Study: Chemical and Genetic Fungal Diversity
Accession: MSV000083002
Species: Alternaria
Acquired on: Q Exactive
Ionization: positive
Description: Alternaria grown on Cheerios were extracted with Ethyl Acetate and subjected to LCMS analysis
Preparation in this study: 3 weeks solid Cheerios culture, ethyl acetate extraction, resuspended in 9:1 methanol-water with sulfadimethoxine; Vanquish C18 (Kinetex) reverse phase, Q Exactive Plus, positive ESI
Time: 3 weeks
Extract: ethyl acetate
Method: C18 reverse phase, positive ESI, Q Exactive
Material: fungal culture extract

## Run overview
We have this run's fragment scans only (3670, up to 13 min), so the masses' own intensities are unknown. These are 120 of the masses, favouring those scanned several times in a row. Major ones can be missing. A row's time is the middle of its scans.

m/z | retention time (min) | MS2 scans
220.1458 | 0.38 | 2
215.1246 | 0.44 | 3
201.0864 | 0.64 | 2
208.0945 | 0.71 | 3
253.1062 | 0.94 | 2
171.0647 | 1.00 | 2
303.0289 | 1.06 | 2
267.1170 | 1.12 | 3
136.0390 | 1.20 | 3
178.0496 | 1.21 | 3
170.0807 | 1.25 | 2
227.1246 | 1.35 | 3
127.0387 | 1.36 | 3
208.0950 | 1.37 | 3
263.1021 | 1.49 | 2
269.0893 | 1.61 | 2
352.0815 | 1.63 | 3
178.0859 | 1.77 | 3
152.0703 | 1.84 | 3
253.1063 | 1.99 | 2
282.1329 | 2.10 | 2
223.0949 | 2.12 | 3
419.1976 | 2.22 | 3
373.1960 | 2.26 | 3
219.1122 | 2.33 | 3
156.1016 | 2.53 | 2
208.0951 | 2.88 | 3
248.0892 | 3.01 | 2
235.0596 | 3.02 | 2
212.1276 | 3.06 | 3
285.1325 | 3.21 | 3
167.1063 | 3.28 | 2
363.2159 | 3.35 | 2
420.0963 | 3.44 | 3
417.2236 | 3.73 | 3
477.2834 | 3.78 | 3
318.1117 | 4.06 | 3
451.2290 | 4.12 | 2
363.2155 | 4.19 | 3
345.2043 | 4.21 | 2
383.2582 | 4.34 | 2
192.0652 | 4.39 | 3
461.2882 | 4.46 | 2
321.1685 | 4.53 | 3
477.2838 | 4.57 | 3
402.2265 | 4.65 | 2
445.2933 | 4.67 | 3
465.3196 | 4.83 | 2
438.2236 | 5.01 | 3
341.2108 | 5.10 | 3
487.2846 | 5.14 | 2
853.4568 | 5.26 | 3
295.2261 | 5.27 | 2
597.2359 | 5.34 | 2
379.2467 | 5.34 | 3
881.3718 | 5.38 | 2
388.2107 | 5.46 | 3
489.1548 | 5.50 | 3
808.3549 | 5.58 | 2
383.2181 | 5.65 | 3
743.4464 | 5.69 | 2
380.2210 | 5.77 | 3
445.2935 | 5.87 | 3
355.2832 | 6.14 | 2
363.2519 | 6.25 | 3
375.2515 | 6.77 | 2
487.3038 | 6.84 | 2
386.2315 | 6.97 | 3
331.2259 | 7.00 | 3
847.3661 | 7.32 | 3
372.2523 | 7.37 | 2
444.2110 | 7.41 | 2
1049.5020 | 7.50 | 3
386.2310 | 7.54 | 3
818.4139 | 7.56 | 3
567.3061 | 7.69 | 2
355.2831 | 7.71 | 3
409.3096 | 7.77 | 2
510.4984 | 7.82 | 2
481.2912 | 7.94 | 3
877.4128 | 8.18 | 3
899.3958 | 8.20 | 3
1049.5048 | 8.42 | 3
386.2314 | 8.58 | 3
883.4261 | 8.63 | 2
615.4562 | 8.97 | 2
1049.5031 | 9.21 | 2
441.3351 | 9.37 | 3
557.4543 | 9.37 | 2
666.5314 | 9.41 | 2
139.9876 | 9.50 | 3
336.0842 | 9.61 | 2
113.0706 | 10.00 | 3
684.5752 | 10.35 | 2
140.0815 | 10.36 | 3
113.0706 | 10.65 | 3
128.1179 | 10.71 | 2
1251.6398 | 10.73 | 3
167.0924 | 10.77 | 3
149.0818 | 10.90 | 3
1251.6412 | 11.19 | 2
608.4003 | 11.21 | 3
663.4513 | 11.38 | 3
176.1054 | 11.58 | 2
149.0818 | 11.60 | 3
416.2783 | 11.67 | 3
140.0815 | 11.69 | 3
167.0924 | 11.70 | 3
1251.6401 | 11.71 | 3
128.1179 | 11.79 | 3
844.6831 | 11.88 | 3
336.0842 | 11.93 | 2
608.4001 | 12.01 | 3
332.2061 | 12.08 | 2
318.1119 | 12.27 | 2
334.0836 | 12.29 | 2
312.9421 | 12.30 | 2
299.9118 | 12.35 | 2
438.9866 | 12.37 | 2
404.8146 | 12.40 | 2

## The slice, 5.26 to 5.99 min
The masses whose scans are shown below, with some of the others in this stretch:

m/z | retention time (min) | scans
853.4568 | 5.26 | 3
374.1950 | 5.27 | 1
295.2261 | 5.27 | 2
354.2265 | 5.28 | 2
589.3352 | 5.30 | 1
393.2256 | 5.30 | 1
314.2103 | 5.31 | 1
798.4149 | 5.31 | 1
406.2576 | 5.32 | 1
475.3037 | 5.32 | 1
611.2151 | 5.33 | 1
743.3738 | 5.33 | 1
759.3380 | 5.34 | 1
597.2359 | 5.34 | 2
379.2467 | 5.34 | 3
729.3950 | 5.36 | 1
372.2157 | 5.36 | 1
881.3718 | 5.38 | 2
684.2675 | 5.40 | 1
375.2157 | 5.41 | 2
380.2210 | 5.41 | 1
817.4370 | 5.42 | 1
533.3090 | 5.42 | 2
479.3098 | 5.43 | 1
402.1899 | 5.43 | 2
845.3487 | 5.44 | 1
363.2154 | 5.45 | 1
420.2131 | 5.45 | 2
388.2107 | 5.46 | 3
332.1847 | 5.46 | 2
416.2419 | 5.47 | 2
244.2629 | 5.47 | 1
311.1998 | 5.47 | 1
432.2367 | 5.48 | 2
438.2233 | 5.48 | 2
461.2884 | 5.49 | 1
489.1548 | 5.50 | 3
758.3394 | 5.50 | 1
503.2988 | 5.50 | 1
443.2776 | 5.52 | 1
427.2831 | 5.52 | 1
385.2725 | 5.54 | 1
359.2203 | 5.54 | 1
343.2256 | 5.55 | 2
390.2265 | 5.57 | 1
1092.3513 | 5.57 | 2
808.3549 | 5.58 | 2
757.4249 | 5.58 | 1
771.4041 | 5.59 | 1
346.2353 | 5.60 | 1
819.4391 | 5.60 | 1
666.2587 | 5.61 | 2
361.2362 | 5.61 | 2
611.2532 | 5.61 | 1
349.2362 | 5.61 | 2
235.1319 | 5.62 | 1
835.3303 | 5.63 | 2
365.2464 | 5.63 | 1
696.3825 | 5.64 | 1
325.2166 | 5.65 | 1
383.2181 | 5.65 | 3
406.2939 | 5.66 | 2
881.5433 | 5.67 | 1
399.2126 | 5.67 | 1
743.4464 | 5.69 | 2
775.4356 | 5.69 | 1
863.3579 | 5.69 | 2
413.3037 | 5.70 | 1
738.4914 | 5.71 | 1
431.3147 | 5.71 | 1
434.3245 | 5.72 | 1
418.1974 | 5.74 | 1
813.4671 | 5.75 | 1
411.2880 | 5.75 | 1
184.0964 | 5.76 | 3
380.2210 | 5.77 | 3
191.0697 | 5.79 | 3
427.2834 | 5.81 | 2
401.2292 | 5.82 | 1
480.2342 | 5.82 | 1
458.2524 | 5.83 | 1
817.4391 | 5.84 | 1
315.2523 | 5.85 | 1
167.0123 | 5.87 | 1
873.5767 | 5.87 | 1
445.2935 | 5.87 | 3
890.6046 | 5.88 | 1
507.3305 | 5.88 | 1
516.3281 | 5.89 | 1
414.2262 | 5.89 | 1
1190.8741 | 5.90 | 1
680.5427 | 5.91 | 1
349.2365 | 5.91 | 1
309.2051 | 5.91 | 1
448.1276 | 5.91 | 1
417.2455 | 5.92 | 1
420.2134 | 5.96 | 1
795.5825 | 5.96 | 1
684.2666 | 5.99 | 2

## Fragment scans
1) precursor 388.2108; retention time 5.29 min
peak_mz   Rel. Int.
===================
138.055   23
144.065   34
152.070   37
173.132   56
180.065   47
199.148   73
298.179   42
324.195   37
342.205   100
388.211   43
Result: Ion formula C22H30NO5+; adduct and structure open.
Peak formulas, by exact mass: m/z 388.211 C22H30NO5+ precursor | m/z 342.205 C21H28NO3+ (CH2O2 lost) | m/z 324.195 C21H26NO2+ (CH2O2 + H2O lost) | m/z 298.179 C19H24NO2+ (C3H6O3 lost) | m/z 199.148 C15H19+ (C7H11NO5 lost) | m/z 180.065 C9H10NO3+ | m/z 173.132 C13H17+ | m/z 152.070 C8H10NO2+ | m/z 144.065 C6H10NO3+ | m/z 138.055 C7H8NO2+

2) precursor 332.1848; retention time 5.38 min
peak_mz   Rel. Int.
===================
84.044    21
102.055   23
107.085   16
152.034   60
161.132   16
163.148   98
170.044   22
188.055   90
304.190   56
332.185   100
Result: Ion formula C19H26NO4+; adduct and structure open.
Peak formulas, by exact mass: m/z 332.185 C19H26NO4+ precursor | m/z 304.190 C18H26NO3+ (CO lost) | m/z 170.044 C7H8NO4+ (C12H18 lost) | m/z 163.148 C12H19+ (C7H7NO4 lost) | m/z 161.132 C12H17+ (C7H9NO4 lost) | m/z 152.034 C7H6NO3+ (C12H20O lost) | m/z 107.085 C8H11+ | m/z 102.055 C4H8NO2+ | m/z 84.044 C4H6NO+

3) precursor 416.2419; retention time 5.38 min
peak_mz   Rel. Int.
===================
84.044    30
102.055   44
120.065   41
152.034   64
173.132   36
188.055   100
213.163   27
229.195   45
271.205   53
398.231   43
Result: Ion formula C24H34NO5+; adduct and structure open.
Peak formulas, by exact mass: m/z 398.231 C24H32NO4+ (H2O lost) | m/z 271.205 C19H27O+ (C5H7NO4 lost) | m/z 229.195 C17H25+ (C7H9NO5 lost) | m/z 213.163 C16H21+ | m/z 188.055 C7H10NO5+ | m/z 173.132 C13H17+ | m/z 152.034 C7H6NO3+ | m/z 120.065 C4H10NO3+ | m/z 102.055 C4H8NO2+ | m/z 84.044 C4H6NO+

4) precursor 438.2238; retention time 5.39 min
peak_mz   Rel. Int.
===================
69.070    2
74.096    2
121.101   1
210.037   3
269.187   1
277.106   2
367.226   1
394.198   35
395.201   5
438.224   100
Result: C24H33NNaO5+; most likely C24H33NO5 as [M+Na]+. No structure assigned.
Peak formulas, by exact mass: m/z 438.224 C24H33NNaO5+ precursor | m/z 394.198 C22H29NNaO4+ (C2H4O lost) | m/z 277.106 C15H17O5+ (C9H16NNa lost) | m/z 210.037 C7H9NNaO5+ | m/z 74.096 C4H12N+ | m/z 69.070 C5H9+

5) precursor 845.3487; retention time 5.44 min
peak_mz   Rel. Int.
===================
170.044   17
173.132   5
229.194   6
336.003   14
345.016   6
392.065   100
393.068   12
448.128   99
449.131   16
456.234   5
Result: By mass alone: 173.132 C13H17+, 170.044 C7H8NO4+.

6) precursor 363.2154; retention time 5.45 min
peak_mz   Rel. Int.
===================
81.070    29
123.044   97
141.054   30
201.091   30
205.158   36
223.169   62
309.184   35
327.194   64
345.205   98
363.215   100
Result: C21H31O5+; most likely C21H30O5 as [M+H]+. No structure assigned. Likely class: Prenol lipids.
Peak formulas, by exact mass: m/z 363.215 C21H31O5+ precursor | m/z 345.205 C21H29O4+ (H2O lost) | m/z 327.194 C21H27O3+ (2 H2O lost) | m/z 309.184 C21H25O2+ (3 H2O lost) | m/z 223.169 C14H23O2+ (C7H8O3 lost) | m/z 205.158 C14H21O+ (C7H10O4 lost) | m/z 201.091 C13H13O2+ (C8H18O3 lost) | m/z 141.054 C7H9O3+ | m/z 123.044 C7H7O2+ | m/z 81.070 C6H9+
Ranked candidates for C21H30O5 [M+H]+: 8% Tricycloalternarene K, CC(CCCC(C)C1=CCC2(C)OC3=C(CC12)C(=O)CCC3O)C(=O)O | 4% CC(CCCC(C)C1=CCC2(C)OC3=C(CC12)C(=O)C(O)CC3)C(=O)O | 3% CC(C=O)=CCCC(C)C1=CCC(C)(O)C1CC1=C(O)CCC(O)C1=O | 85% not listed

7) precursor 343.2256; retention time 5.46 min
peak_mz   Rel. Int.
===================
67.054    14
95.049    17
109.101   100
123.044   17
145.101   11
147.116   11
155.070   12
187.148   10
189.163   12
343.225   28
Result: Ion formula C22H31O3+; adduct and structure open. Likely class: Prenol lipids.
Peak formulas, by exact mass: m/z 343.225 C22H31O3+ precursor | m/z 189.163 C14H21+ (C8H10O3 lost) | m/z 187.148 C14H19+ (C8H12O3 lost) | m/z 155.070 C8H11O3+ (C14H20 lost) | m/z 147.116 C11H15+ (C11H16O3 lost) | m/z 145.101 C11H13+ (C11H18O3 lost) | m/z 123.044 C7H7O2+ | m/z 109.101 C8H13+ | m/z 95.049 C6H7O+ | m/z 67.054 C5H7+

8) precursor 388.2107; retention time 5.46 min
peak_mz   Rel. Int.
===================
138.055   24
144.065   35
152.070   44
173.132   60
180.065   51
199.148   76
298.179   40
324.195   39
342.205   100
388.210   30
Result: Ion formula C22H30NO5+; adduct and structure open.
Peak formulas, by exact mass: m/z 388.210 C22H30NO5+ precursor | m/z 342.205 C21H28NO3+ (CH2O2 lost) | m/z 324.195 C21H26NO2+ (CH2O2 + H2O lost) | m/z 298.179 C19H24NO2+ (C3H6O3 lost) | m/z 199.148 C15H19+ (C7H11NO5 lost) | m/z 180.065 C9H10NO3+ | m/z 173.132 C13H17+ | m/z 152.070 C8H10NO2+ | m/z 144.065 C6H10NO3+ | m/z 138.055 C7H8NO2+

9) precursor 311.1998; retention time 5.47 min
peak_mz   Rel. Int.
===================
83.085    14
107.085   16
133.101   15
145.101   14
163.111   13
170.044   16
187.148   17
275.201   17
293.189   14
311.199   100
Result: Ion formula C21H27O2+; adduct and structure open.
Peak formulas, by exact mass: m/z 311.199 C21H27O2+ precursor | m/z 293.189 C21H25O+ (H2O lost) | m/z 187.148 C14H19+ (C7H8O2 lost) | m/z 163.111 C11H15O+ (C10H12O lost) | m/z 145.101 C11H13+ (C10H14O2 lost) | m/z 133.101 C10H13+ (C11H14O2 lost) | m/z 107.085 C8H11+ | m/z 83.085 C6H11+

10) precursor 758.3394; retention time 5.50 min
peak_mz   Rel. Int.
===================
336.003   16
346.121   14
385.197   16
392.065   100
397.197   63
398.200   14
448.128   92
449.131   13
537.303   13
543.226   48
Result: Ranked ion formulas (unconfirmed): C43H49N3NaO8+ 0.09.

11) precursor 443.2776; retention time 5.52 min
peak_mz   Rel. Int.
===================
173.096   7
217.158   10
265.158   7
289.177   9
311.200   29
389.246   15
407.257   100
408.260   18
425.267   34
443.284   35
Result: Ion formula C27H39O5+; adduct and structure open.
Peak formulas, by exact mass: m/z 425.267 C27H37O4+ (H2O lost) | m/z 407.257 C27H35O3+ (2 H2O lost) | m/z 389.246 C27H33O2+ (3 H2O lost) | m/z 311.200 C21H27O2+ (C6H12O3 lost) | m/z 265.158 C19H21O+ (C8H18O4 lost) | m/z 217.158 C15H21O+ | m/z 173.096 C12H13O+

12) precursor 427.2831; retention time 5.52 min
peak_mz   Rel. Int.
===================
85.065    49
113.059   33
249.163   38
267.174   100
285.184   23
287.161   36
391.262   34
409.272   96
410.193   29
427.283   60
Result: Ion formula C27H39O4+; adduct and structure open. Likely class: Steroids and steroid derivatives.
Peak formulas, by exact mass: m/z 427.283 C27H39O4+ precursor | m/z 409.272 C27H37O3+ (H2O lost) | m/z 391.262 C27H35O2+ (2 H2O lost) | m/z 285.184 C19H25O2+ (C8H14O2 lost) | m/z 267.174 C19H23O+ (C8H16O3 lost) | m/z 249.163 C19H21+ (C8H18O4 lost) | m/z 113.059 C6H9O2+ | m/z 85.065 C5H9O+

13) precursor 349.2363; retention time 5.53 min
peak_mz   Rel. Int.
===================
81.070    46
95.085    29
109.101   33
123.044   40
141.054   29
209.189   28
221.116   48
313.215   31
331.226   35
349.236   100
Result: C21H33O4+; most likely C21H32O4 as [M+H]+. No structure assigned. Likely class: Prenol lipids.
Peak formulas, by exact mass: m/z 349.236 C21H33O4+ precursor | m/z 331.226 C21H31O3+ (H2O lost) | m/z 313.215 C21H29O2+ (2 H2O lost) | m/z 221.116 C13H17O3+ (C8H16O lost) | m/z 209.189 C14H25O+ (C7H8O3 lost) | m/z 141.054 C7H9O3+ | m/z 123.044 C7H7O2+ | m/z 109.101 C8H13+ | m/z 95.085 C7H11+ | m/z 81.070 C6H9+

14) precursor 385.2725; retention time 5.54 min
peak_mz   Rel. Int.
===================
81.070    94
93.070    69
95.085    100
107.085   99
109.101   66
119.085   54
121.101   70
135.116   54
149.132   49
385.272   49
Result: Ion formula C25H37O3+; adduct and structure open. Likely class: Prenol lipids.
Peak formulas, by exact mass: m/z 385.272 C25H37O3+ precursor | m/z 149.132 C11H17+ | m/z 135.116 C10H15+ | m/z 119.085 C9H11+ | m/z 109.101 C8H13+ | m/z 107.085 C8H11+ | m/z 95.085 C7H11+ | m/z 93.070 C7H9+ | m/z 81.070 C6H9+

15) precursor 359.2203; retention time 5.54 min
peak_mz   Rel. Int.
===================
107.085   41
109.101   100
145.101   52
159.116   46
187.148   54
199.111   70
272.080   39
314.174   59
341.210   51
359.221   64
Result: Ion formula C22H31O4+; adduct and structure open.
Peak formulas, by exact mass: m/z 359.221 C22H31O4+ precursor | m/z 341.210 C22H29O3+ (H2O lost) | m/z 199.111 C14H15O+ (C8H16O3 lost) | m/z 187.148 C14H19+ (C8H12O4 lost) | m/z 159.116 C12H15+ | m/z 145.101 C11H13+ | m/z 109.101 C8H13+ | m/z 107.085 C8H11+

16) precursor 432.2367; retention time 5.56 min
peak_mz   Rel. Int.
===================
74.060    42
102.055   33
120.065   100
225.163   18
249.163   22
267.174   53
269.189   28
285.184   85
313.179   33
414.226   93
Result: C24H34NO6+; most likely C24H33NO6 as [M+H]+. No structure assigned.
Peak formulas, by exact mass: m/z 414.226 C24H32NO5+ (H2O lost) | m/z 313.179 C20H25O3+ (C4H9NO3 lost) | m/z 285.184 C19H25O2+ (C5H9NO4 lost) | m/z 269.189 C19H25O+ (C5H9NO5 lost) | m/z 267.174 C19H23O+ (C5H11NO5 lost) | m/z 249.163 C19H21+ (C5H13NO6 lost) | m/z 225.163 C17H21+ | m/z 120.065 C4H10NO3+ | m/z 102.055 C4H8NO2+ | m/z 74.060 C3H8NO+

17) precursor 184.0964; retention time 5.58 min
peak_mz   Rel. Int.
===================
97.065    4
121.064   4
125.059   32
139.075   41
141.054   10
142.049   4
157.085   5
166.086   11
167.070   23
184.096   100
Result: C9H14NO3+; most likely C9H13NO3 as [M+H]+. No structure assigned.
Peak formulas, by exact mass: m/z 184.096 C9H14NO3+ precursor | m/z 167.070 C9H11O3+ (NH3 lost) | m/z 166.086 C9H12NO2+ (H2O lost) | m/z 157.085 C8H13O3+ (HCN lost) | m/z 142.049 C6H8NO3+ (C3H6 lost) | m/z 141.054 C7H9O3+ (C2H5N lost) | m/z 139.075 C8H11O2+ (CH3NO lost) | m/z 125.059 C7H9O2+ (C2H5NO lost) | m/z 121.064 C8H9O+ (CH5NO2 lost) | m/z 97.065 C6H9O+ (C3H5NO2 lost)
Ranked candidates for C9H13NO3 [M+H]+: 15% 3-Aipta, CC(=O)C1=C(O)C(C(C)C)NC1=O | 85% not listed

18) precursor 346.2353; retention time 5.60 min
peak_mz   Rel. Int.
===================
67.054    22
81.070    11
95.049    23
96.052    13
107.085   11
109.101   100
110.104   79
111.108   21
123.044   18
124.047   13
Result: Best ion formula, uncertain: C21H32NO3+.
Peak formulas, by exact mass: m/z 123.044 C7H7O2+ | m/z 109.101 C8H13+ | m/z 107.085 C8H11+ | m/z 95.049 C6H7O+ | m/z 81.070 C6H9+ | m/z 67.054 C5H7+

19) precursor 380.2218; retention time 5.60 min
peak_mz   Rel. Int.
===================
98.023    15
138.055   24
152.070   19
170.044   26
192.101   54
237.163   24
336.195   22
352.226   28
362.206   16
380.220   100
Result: Ion formula C24H30NO3+; adduct and structure open.
Peak formulas, by exact mass: m/z 380.220 C24H30NO3+ precursor | m/z 352.226 C23H30NO2+ (CO lost) | m/z 336.195 C22H26NO2+ (C2H4O lost) | m/z 237.163 C18H21+ (C6H9NO3 lost) | m/z 192.101 C11H14NO2+ (C13H16O lost) | m/z 152.070 C8H10NO2+ | m/z 138.055 C7H8NO2+ | m/z 98.023 C4H4NO2+

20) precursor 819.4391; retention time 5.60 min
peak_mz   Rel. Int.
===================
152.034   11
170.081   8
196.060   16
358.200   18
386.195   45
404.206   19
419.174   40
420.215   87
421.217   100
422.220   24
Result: By mass alone: 170.081 C8H12NO3+.

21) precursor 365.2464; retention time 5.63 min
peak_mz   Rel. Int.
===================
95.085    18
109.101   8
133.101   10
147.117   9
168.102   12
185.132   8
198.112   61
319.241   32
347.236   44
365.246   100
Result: Best ion formula, uncertain: C25H33O2+.
Peak formulas, by exact mass: m/z 365.246 C25H33O2+ precursor | m/z 347.236 C25H31O+ (H2O lost) | m/z 319.241 C24H31+ (CH2O2 lost) | m/z 185.132 C14H17+ (C11H16O2 lost) | m/z 147.117 C11H15+ | m/z 133.101 C10H13+ | m/z 109.101 C8H13+ | m/z 95.085 C7H11+

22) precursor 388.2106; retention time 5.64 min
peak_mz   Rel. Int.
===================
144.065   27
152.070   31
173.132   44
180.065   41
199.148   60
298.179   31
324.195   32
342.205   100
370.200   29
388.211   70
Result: Ion formula C22H30NO5+; adduct and structure open.
Peak formulas, by exact mass: m/z 388.211 C22H30NO5+ precursor | m/z 370.200 C22H28NO4+ (H2O lost) | m/z 342.205 C21H28NO3+ (CH2O2 lost) | m/z 324.195 C21H26NO2+ (CH2O2 + H2O lost) | m/z 298.179 C19H24NO2+ (C3H6O3 lost) | m/z 199.148 C15H19+ (C7H11NO5 lost) | m/z 180.065 C9H10NO3+ | m/z 173.132 C13H17+ | m/z 152.070 C8H10NO2+ | m/z 144.065 C6H10NO3+

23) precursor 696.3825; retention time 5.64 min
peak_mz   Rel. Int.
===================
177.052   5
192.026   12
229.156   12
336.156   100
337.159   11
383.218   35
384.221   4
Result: Ranked ion formulas (unconfirmed): C34H60NNaO10P+ 0.28.

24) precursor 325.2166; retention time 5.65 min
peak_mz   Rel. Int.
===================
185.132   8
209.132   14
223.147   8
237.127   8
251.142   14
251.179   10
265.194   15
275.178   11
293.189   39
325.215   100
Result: Best ion formula, uncertain: C22H29O2+.
Peak formulas, by exact mass: m/z 325.215 C22H29O2+ precursor | m/z 293.189 C21H25O+ (CH4O lost) | m/z 275.178 C21H23+ | m/z 265.194 C20H25+ (C2H4O2 lost) | m/z 251.179 C19H23+ (C3H6O2 lost) | m/z 251.142 C18H19O+ (C4H10O lost) | m/z 237.127 C17H17O+ (C5H12O lost) | m/z 223.147 C17H19+ (C5H10O2 lost) | m/z 209.132 C16H17+ (C6H12O2 lost) | m/z 185.132 C14H17+ (C8H12O2 lost)

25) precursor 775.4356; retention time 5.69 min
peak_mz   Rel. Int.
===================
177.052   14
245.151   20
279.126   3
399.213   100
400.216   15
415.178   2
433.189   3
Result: C44H64NaO10+; most likely C22H32O5 as [2M+Na]+. No structure assigned. Likely class: Prenol lipids. Another ion of the same compound would help confirm this.
Peak formulas, by exact mass: m/z 399.213 C22H32NaO5+ | m/z 245.151 C14H22NaO2+ | m/z 177.052 C8H10NaO3+

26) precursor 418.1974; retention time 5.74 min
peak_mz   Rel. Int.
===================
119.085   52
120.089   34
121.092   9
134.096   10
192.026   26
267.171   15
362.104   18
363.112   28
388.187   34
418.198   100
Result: Best ion formula, uncertain: C24H29NNaO4+. Another ion of the same compound would help confirm this.
Peak formulas, by exact mass: m/z 418.198 C24H29NNaO4+ precursor | m/z 388.187 C23H27NNaO3+ (CH2O lost) | m/z 267.171 C17H24NaO+ (C7H5NO3 lost) | m/z 192.026 C7H7NNaO4+ | m/z 134.096 C9H12N+ | m/z 119.085 C9H11+

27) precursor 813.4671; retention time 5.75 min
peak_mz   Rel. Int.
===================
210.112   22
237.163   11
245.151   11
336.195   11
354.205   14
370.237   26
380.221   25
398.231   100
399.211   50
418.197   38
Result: Unassigned.

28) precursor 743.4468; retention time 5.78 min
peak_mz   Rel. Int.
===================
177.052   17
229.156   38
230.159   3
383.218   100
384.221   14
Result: Best ion formula, uncertain: C44H64NaO8+.
Peak formulas, by exact mass: m/z 383.218 C22H32NaO4+ | m/z 229.156 C14H22NaO+ | m/z 177.052 C8H10NaO3+

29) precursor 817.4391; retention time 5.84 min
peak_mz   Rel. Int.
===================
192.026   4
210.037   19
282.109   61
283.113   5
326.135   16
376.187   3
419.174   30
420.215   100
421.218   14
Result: C48H62N2NaO8+; most likely C24H31NO4 as [2M+Na]+. No structure assigned. Another ion of the same compound would help confirm this.
Peak formulas, by exact mass: m/z 420.215 C26H30NO4+ | m/z 419.174 C28H23N2O2+ | m/z 326.135 C17H21NNaO4+ | m/z 282.109 C15H17NNaO3+ | m/z 210.037 C7H9NNaO5+ | m/z 192.026 C7H7NNaO4+

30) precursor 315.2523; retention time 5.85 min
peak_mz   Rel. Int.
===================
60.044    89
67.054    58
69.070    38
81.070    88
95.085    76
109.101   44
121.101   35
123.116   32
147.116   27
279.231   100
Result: A weak lead: FA 18:1;O2, C18H34O4, [M+H]+.
Peak formulas, by exact mass: m/z 279.231 C18H31O2+ (2 H2O lost) | m/z 147.116 C11H15+ | m/z 123.116 C9H15+ (C9H20O4 lost) | m/z 109.101 C8H13+ | m/z 95.085 C7H11+ | m/z 81.070 C6H9+ | m/z 69.070 C5H9+ | m/z 67.054 C5H7+

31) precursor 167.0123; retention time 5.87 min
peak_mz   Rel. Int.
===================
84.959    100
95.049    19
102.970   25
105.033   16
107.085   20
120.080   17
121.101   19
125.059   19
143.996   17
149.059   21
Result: Probably not a sample metabolite as such: calcium adduct ion, CaC5H7N2O2+.

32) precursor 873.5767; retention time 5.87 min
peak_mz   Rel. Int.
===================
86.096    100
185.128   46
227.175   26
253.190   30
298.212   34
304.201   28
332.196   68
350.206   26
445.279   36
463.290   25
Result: By mass alone: 86.096 C5H12N+. Commonly read as 86.096 (leucine or isoleucine immonium), though other structures fit.

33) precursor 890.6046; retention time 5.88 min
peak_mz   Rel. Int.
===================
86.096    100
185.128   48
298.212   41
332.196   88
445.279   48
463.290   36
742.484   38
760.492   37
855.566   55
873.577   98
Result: Neutral losses: NH3 to 873.577, H2O + NH3 to 855.566. By mass alone: 86.096 C5H12N+. Commonly read as 86.096 (leucine or isoleucine immonium), though other structures fit.

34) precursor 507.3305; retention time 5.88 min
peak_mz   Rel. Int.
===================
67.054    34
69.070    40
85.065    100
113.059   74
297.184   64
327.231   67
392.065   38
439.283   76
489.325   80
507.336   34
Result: C29H47O7+; most likely C29H46O7 as [M+H]+. No structure assigned.
Peak formulas, by exact mass: m/z 439.283 C28H39O4+ | m/z 327.231 C22H31O2+ (C7H16O5 lost) | m/z 113.059 C6H9O2+ | m/z 85.065 C5H9O+ | m/z 69.070 C5H9+ | m/z 67.054 C5H7+

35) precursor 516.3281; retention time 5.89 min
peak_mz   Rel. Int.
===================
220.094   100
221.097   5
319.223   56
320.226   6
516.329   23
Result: C28H47NNaO6+; most likely C28H47NO6 as [M+Na]+. No structure assigned.
Peak formulas, by exact mass: m/z 516.329 C28H47NNaO6+ precursor | m/z 319.223 C18H32NaO3+ (C10H15NO3 lost) | m/z 220.094 C10H15NNaO3+

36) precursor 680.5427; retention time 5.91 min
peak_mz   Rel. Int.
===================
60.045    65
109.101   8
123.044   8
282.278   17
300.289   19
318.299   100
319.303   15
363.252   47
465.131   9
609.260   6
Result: Ranked ion formulas (unconfirmed): C40H74NO7+ 0.45. By mass alone: 123.044 C7H7O2+, 109.101 C8H13+, 60.045 C2H6NO+.

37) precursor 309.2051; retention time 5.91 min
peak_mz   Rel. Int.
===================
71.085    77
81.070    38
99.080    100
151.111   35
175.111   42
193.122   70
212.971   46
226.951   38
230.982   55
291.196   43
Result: A weak lead: FA 18:4;O2, C18H28O4, [M+H]+.
Peak formulas, by exact mass: m/z 193.122 C12H17O2+ (C6H12O2 lost) | m/z 175.111 C12H15O+ (C6H14O3 lost) | m/z 151.111 C10H15O+ (C8H14O3 lost) | m/z 99.080 C6H11O+ | m/z 81.070 C6H9+ | m/z 71.085 C5H11+

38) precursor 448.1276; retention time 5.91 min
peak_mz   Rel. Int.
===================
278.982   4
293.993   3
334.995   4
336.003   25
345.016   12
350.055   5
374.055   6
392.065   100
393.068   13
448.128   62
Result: Reads as metal adduct ion.

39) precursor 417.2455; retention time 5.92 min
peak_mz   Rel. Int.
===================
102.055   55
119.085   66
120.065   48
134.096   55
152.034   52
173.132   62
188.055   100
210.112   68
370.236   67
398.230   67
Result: Best ion formula, uncertain: C24H34NO5+. The selected precursor is its M+1 isotope peak.

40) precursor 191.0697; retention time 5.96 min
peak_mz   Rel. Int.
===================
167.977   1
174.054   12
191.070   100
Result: Ion formula C11H11O3+; adduct and structure open. This scan alone may not settle the call.

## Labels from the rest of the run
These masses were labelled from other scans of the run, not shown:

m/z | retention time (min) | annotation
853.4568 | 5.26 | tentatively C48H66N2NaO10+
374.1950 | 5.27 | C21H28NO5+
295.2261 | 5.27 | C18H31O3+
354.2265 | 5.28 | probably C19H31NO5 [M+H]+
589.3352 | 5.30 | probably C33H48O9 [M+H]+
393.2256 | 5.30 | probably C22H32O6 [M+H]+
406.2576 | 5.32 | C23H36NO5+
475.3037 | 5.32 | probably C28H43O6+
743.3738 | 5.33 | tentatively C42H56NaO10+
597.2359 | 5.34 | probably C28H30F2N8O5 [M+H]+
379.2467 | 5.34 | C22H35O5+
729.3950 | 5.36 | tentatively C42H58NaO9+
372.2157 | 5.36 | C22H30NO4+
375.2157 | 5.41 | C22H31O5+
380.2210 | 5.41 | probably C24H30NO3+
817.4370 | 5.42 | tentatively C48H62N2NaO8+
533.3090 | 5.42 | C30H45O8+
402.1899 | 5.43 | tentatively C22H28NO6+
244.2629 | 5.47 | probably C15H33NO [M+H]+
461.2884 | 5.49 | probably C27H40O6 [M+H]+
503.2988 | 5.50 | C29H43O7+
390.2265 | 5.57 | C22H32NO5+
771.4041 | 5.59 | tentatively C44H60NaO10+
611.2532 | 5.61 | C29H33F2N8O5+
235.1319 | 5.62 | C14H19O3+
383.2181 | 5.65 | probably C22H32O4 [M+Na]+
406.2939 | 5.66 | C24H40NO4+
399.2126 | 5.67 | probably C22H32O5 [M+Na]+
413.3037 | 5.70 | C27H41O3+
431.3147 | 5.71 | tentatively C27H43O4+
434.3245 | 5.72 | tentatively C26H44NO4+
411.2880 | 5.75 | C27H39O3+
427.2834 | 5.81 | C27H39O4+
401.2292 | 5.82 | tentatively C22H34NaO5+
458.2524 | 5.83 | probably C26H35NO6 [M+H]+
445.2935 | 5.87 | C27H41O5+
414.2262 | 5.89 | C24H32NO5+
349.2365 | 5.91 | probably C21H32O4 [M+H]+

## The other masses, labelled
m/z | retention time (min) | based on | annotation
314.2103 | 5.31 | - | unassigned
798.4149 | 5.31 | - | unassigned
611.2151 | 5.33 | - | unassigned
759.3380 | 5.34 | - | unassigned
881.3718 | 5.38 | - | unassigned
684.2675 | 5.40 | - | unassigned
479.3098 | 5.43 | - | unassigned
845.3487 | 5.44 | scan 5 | unassigned
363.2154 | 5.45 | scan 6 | probably C21H30O5 [M+H]+
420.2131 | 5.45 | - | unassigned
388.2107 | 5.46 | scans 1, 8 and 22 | C22H30NO5+
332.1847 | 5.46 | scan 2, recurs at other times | C19H26NO4+ (perhaps background, or a peak's tail)
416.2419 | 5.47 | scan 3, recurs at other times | C24H34NO5+ (perhaps background, or a peak's tail)
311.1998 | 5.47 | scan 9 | C21H27O2+
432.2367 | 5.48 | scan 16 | probably C24H33NO6 [M+H]+
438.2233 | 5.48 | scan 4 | probably C24H33NO5 [M+Na]+
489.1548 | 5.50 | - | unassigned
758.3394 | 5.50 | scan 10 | unassigned
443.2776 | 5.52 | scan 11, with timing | probably [M+H-H2O]+ of the molecule that gives 461.2884 (C27H40O6)
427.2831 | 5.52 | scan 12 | C27H39O4+
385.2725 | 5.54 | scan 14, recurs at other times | C25H37O3+ (perhaps background, or a peak's tail)
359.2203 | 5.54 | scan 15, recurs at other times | C22H31O4+ (perhaps background, or a peak's tail)
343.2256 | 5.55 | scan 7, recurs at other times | C22H31O3+ (perhaps background, or a peak's tail)
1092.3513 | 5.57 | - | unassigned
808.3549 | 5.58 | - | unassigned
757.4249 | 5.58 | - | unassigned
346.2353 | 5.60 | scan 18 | tentatively C21H32NO3+
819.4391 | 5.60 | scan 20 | unassigned
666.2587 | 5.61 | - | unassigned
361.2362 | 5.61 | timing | probably [M+H]+ of the molecule that gives 383.2181 (C22H32O4)
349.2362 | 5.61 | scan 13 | probably C21H32O4 [M+H]+
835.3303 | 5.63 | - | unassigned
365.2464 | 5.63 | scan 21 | tentatively C25H33O2+
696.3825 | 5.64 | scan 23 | unassigned
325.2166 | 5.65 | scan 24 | tentatively C22H29O2+
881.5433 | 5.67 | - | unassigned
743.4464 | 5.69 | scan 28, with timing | probably [2M+Na]+ of the molecule that gives 383.2181 (C22H32O4)
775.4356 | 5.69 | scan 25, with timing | probably [2M+Na]+ of the molecule that gives 399.2126 (C22H32O5)
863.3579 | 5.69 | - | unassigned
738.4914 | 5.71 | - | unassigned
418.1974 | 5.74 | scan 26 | tentatively C24H29NNaO4+
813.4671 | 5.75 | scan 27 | unassigned
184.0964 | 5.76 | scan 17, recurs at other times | probably C9H13NO3 [M+H]+ (perhaps background, or a peak's tail)
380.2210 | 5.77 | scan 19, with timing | probably [M+H-H2O]+ of the molecule that gives 817.4391 (C24H31NO4)
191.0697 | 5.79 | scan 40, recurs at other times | probably C11H11O3+ (perhaps background, or a peak's tail)
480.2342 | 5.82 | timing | probably [M+Na]+ of the molecule that gives 458.2524 (C26H35NO6)
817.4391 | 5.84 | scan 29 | probably C24H31NO4 [2M+Na]+
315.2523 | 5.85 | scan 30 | tentatively FA 18:1;O2, C18H34O4 [M+H]+
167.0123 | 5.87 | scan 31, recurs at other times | probably a calcium adduct ion (perhaps background, or a peak's tail)
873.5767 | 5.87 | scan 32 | unassigned
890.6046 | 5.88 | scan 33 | unassigned
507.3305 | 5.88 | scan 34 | probably C29H46O7 [M+H]+
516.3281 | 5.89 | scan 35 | probably C28H47NO6 [M+Na]+
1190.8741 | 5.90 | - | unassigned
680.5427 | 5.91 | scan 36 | unassigned
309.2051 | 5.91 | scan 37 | tentatively FA 18:4;O2, C18H28O4 [M+H]+
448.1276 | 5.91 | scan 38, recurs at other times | probably a metal adduct ion (perhaps background, or a peak's tail)
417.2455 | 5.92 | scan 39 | perhaps an isotope peak of C24H34NO5+
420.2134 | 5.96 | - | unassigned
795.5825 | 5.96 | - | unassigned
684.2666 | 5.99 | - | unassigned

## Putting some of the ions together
- At 5.49 min, 2 masses probably come from one molecule, C27H40O6: 461.2884 [M+H]+ and 443.2776 [M+H-H2O]+.
- At 5.65 min, 3 masses probably come from one molecule, C22H32O4: 383.2181 [M+Na]+, 361.2362 [M+H]+ and 743.4464 [2M+Na]+.
- At 5.67 min, 2 masses probably come from one molecule, C22H32O5: 399.2126 [M+Na]+ and 775.4356 [2M+Na]+.
- At 5.83 min, 2 masses probably come from one molecule, C26H35NO6: 458.2524 [M+H]+ and 480.2342 [M+Na]+.
- At 5.84 min, 2 masses probably come from one molecule, C24H31NO4: 817.4391 [2M+Na]+ and 380.2210 [M+H-H2O]+.